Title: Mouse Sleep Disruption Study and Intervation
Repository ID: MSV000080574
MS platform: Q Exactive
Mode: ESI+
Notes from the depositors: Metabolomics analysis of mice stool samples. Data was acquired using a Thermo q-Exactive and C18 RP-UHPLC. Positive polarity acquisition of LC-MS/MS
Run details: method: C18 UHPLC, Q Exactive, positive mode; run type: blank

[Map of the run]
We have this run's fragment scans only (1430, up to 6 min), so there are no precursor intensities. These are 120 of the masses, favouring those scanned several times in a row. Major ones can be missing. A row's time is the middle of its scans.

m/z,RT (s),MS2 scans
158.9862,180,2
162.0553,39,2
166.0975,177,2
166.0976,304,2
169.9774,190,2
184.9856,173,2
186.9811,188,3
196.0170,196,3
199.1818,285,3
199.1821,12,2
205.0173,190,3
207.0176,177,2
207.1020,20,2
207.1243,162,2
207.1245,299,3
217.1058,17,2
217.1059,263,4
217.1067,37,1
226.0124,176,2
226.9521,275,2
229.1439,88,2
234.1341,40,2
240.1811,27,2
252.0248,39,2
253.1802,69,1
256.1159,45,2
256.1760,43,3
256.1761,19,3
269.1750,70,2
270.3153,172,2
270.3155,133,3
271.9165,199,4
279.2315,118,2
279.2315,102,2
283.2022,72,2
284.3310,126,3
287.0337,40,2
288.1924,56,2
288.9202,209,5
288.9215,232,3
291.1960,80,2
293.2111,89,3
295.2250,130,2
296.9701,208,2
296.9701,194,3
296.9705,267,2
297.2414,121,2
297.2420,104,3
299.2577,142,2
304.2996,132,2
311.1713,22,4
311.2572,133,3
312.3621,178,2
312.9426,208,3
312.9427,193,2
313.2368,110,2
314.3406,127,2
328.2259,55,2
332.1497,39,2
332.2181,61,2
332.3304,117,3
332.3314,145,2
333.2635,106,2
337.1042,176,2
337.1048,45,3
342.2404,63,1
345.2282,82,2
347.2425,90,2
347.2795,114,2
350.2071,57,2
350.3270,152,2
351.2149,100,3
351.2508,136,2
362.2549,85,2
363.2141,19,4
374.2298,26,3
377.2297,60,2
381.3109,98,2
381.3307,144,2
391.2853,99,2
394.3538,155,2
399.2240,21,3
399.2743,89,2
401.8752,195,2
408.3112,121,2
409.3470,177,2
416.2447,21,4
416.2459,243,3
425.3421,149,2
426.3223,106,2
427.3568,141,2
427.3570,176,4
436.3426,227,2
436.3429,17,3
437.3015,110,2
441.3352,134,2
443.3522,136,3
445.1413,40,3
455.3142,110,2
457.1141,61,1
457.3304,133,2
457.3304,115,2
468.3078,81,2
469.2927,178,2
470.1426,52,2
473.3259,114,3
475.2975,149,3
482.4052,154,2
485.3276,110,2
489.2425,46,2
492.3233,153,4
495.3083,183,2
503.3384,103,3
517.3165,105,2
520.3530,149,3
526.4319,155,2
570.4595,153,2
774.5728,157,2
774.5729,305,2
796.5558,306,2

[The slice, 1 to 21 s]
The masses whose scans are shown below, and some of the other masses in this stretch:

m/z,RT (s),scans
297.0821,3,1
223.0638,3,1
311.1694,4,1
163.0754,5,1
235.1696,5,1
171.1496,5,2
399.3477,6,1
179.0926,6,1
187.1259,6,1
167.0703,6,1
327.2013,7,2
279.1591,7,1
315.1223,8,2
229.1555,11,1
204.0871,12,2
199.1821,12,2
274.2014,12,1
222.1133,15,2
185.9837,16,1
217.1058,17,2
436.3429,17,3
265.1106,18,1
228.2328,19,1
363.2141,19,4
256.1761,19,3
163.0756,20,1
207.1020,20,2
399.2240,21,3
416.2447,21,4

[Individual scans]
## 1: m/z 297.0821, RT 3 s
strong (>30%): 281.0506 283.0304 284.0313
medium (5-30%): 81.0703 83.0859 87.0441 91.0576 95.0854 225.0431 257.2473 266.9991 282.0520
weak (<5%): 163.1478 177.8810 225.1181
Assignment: Low-mass fragments fit 95.0854 C7H11+, 87.0441 C4H7O2+, 83.0859 C6H11+, 81.0703 C6H9+. No formula scored well. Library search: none.

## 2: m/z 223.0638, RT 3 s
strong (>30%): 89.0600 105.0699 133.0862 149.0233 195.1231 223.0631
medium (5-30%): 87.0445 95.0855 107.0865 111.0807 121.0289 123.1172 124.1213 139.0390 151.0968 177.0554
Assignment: Low-mass fragments fit 107.0865 C8H11+, 105.0699 C8H9+, 95.0855 C7H11+, 89.0600 C4H9O2+, 87.0445 C4H7O2+. Often a marker: 89.0600 (polyethylene glycol unit); isomers are possible. No formula scored well. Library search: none.

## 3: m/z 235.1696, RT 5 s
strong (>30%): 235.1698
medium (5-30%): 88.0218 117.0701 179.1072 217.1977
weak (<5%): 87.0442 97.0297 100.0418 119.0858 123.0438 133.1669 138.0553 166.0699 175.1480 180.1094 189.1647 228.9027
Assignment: Ion C15H23O2+, likely [M+H]+ of C15H22O2; structure open.
Peak assignments:
m/z 235.1698 C15H23O2+ precursor
m/z 189.1647 C14H21+
m/z 179.1072 C11H15O2+
m/z 175.1480 C13H19+
m/z 123.0438 C7H7O2+
m/z 119.0858 C9H11+
m/z 117.0701 C9H9+
m/z 97.0297 C5H5O2+
m/z 87.0442 C4H7O2+
Chance of each structure for C15H22O2 [M+H]+:
3,5-Ditert-butyl-4-hydroxybenzaldehyde, CC(C)(C)c1cc(C=O)cc(C(C)(C)C)c1O 9%
butyl 4-tert-butylbenzoate, CCCCOC(=O)c1ccc(C(C)(C)C)cc1 4%
none of these 87%

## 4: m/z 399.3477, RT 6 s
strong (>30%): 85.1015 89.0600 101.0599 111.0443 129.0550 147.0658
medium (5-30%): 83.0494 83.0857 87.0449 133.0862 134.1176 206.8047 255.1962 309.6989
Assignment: Level 3: related to the [M+H]+ ion of Di(2-ethylhexyl) adipate, CCCCC(CC)COC(=O)CCCCC(=O)OCC(CC)CCCC, with +C2H4 (+28.0313 Da). (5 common, 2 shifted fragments) Likely C24H46O4, observed as [M+H]+. Treat the relationship as a lead only.
Peak assignments:
m/z 147.0658 C6H11O4+
m/z 129.0550 C6H9O3+
m/z 111.0443 C6H7O2+
m/z 101.0599 C5H9O2+
m/z 85.1015 C6H13+
m/z 83.0857 C6H11+
m/z 83.0494 C5H7O+

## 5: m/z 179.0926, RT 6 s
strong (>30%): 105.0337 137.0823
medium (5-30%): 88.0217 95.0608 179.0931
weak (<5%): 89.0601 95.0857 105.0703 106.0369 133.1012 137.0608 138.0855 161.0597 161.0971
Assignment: Best ion formula, uncertain: C8H11N4O+.
Peak assignments:
m/z 179.0931 C8H11N4O+ precursor
m/z 137.0823 C6H9N4+
m/z 95.0608 C5H7N2+

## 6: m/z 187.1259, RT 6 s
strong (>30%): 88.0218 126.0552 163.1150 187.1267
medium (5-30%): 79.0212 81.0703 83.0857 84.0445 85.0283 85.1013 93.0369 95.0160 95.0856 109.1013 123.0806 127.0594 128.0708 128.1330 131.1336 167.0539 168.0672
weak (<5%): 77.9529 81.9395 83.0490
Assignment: The ion is C9H19N2S+. This scan alone may not settle the call.

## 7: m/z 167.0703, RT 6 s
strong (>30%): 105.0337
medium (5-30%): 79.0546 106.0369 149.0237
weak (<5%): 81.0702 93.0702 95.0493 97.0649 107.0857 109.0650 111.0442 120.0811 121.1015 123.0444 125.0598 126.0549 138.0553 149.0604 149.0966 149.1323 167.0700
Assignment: [M+H]+ of C9H10O3; best candidate, uncertain: 2-Hydroxyethyl benzoate, O=C(OCCO)c1ccccc1.
Peak assignments:
m/z 167.0700 C9H11O3+ precursor
m/z 105.0337 C7H5O+
m/z 79.0546 C6H7+
Chance of each structure for C9H10O3 [M+H]+:
2-Hydroxyethyl benzoate, O=C(OCCO)c1ccccc1 69%
none of these 31%

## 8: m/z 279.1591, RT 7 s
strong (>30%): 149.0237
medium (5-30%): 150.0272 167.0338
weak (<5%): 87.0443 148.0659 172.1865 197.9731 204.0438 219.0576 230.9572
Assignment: [M+H]+ of C16H22O4; best candidate, uncertain: MEHP, CCCCC(CC)COC(=O)c1ccccc1C(=O)O.
Peak assignments:
m/z 167.0338 C8H7O4+
m/z 149.0237 C8H5O3+
Chance of each structure for C16H22O4 [M+H]+:
MEHP, CCCCC(CC)COC(=O)c1ccccc1C(=O)O 64%
Octyl hydrogen phthalate, CCCCCCCCOC(=O)c1ccccc1C(=O)O 4%
none of these 32%

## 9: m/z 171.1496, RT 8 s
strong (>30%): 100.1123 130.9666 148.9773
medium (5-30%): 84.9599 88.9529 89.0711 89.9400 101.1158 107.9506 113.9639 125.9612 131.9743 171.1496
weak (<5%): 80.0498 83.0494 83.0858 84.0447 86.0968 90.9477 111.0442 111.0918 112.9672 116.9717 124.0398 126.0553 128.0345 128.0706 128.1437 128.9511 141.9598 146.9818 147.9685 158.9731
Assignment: The ion is C9H19N2O+. This scan alone may not settle the call. Some main peaks are unassigned, so the spectrum may be mixed.

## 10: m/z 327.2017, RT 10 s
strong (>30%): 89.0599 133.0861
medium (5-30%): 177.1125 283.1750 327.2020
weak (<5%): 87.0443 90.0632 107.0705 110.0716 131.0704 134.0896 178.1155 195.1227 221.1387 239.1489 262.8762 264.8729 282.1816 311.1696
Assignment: The ion is C14H31O8+.
Peak assignments:
m/z 327.2020 C14H31O8+ precursor
m/z 283.1750 C12H27O7+
m/z 177.1125 C8H17O4+
m/z 133.0861 C6H13O3+
m/z 89.0599 C4H9O2+

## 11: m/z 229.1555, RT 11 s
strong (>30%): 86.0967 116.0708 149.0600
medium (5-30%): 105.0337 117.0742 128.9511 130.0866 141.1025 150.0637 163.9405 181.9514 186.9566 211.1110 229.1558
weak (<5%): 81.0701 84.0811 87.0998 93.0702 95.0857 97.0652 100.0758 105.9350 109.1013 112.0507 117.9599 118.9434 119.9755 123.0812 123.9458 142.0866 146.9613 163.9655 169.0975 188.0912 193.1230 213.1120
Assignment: Ion C11H21N2O3+, likely [M+H]+ of C11H20N2O3; structure open.
Peak assignments:
m/z 229.1558 C11H21N2O3+ precursor
m/z 141.1025 C7H13N2O+
m/z 130.0866 C6H12NO2+
m/z 116.0708 C5H10NO2+
m/z 105.0337 C7H5O+
m/z 100.0758 C5H10NO+
m/z 86.0967 C5H12N+
Chance of each structure for C11H20N2O3 [M+H]+:
H-Ile-Pro-OH, CCC(C)C(N)C(=O)N1CCCC1C(=O)O 11%
Leucylproline, CC(C)CC(N)C(=O)N1CCCC1C(=O)O 10%
none of these 79%

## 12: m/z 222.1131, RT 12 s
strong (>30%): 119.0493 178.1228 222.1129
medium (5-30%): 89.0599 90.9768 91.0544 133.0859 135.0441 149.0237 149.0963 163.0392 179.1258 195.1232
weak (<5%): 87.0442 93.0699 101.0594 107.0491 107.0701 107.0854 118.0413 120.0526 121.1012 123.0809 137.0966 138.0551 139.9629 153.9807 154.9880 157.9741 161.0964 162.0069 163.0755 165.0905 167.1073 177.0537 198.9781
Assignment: Best ion formula, uncertain: C12H16NO3+.
Peak assignments:
m/z 222.1129 C12H16NO3+ precursor
m/z 178.1228 C11H16NO+
m/z 177.0537 C10H9O3+
m/z 167.1073 C10H15O2+
m/z 163.0755 C10H11O2+
m/z 163.0392 C9H7O3+
m/z 161.0964 C11H13O+
m/z 149.0963 C10H13O+
m/z 149.0237 C8H5O3+
m/z 138.0551 C7H8NO2+
m/z 135.0441 C8H7O2+
m/z 123.0809 C8H11O+
m/z 121.1012 C9H13+
m/z 119.0493 C8H7O+
m/z 107.0854 C8H11+
m/z 101.0594 C5H9O2+
m/z 93.0699 C7H9+
m/z 91.0544 C7H7+
m/z 87.0442 C4H7O2+

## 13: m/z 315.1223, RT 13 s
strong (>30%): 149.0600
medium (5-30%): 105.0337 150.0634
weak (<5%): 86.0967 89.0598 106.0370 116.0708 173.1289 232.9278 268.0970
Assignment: [M+H]+ of C18H18O5, probably Diethylene glycol dibenzoate, O=C(OCCOCCOC(=O)c1ccccc1)c1ccccc1.
Peak assignments:
m/z 149.0600 C9H9O2+ (*CCOC(=O)c1ccccc1)
m/z 105.0337 C7H5O+ benzoyl
Chance of each structure for C18H18O5 [M+H]+:
Diethylene glycol dibenzoate, O=C(OCCOCCOC(=O)c1ccccc1)c1ccccc1 84%
none of these 16%

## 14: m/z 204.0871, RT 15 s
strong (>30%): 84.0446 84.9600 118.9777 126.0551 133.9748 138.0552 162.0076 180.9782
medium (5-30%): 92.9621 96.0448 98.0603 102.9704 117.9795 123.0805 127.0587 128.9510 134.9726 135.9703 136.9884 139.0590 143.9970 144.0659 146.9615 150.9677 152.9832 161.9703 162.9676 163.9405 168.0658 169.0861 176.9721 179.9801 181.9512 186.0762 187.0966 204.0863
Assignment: Tentatively N-acetylglucosamine, CC(=O)NC1C(O)OC(CO)C(O)C1O or a related isomer (C8H15NO6, [M+H-H2O]+). Some main peaks are unassigned, so the spectrum may be mixed.

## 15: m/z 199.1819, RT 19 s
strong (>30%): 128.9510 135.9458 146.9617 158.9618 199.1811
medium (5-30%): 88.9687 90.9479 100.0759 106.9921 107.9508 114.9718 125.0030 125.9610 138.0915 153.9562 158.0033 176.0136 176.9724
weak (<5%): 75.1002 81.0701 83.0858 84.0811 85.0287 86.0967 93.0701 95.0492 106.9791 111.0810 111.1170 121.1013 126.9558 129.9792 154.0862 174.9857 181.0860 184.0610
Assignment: Best ion formula, uncertain: C11H23N2O+. This scan alone may not settle the call. Some main peaks are unassigned, so the spectrum may be mixed.

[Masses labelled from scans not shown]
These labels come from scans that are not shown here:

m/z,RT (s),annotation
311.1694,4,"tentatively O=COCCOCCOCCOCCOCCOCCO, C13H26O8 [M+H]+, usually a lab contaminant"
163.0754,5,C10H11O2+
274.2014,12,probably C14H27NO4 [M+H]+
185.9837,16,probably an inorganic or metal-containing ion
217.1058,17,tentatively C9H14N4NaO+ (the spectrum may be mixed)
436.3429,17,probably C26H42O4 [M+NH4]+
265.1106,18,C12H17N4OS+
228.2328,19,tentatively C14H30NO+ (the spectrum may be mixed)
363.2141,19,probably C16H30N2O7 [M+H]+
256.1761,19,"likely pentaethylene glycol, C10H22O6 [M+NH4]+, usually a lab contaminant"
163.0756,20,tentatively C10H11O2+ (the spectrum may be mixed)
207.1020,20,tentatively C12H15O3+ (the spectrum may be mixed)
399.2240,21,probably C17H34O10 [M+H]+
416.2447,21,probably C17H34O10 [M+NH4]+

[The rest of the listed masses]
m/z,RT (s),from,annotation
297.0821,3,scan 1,no label
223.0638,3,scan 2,no label
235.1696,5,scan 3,probably C15H22O2 [M+H]+
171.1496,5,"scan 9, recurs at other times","probably C9H19N2O+ (the spectrum may be mixed) (perhaps background, or a peak's tail)"
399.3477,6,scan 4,probably C24H46O4 [M+H]+
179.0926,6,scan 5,tentatively C8H11N4O+
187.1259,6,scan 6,probably C9H19N2S+
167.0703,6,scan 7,"tentatively 2-Hydroxyethyl benzoate, C9H10O3 [M+H]+, usually a lab contaminant"
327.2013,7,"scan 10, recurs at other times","C14H31O8+ (perhaps background, or a peak's tail)"
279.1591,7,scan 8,"tentatively MEHP, C16H22O4 [M+H]+, usually a lab contaminant"
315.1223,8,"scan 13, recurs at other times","likely Diethylene glycol dibenzoate, C18H18O5 [M+H]+, usually a lab contaminant (perhaps background, or a peak's tail)"
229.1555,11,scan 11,probably C11H20N2O3 [M+H]+
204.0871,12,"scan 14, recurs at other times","tentatively N-acetylglucosamine or an isomer, C8H15NO6 [M+H-H2O]+ (the spectrum may be mixed) (perhaps background, or a peak's tail)"
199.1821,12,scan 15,tentatively C11H23N2O+ (the spectrum may be mixed)
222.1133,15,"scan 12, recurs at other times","tentatively C12H16NO3+ (perhaps background, or a peak's tail)"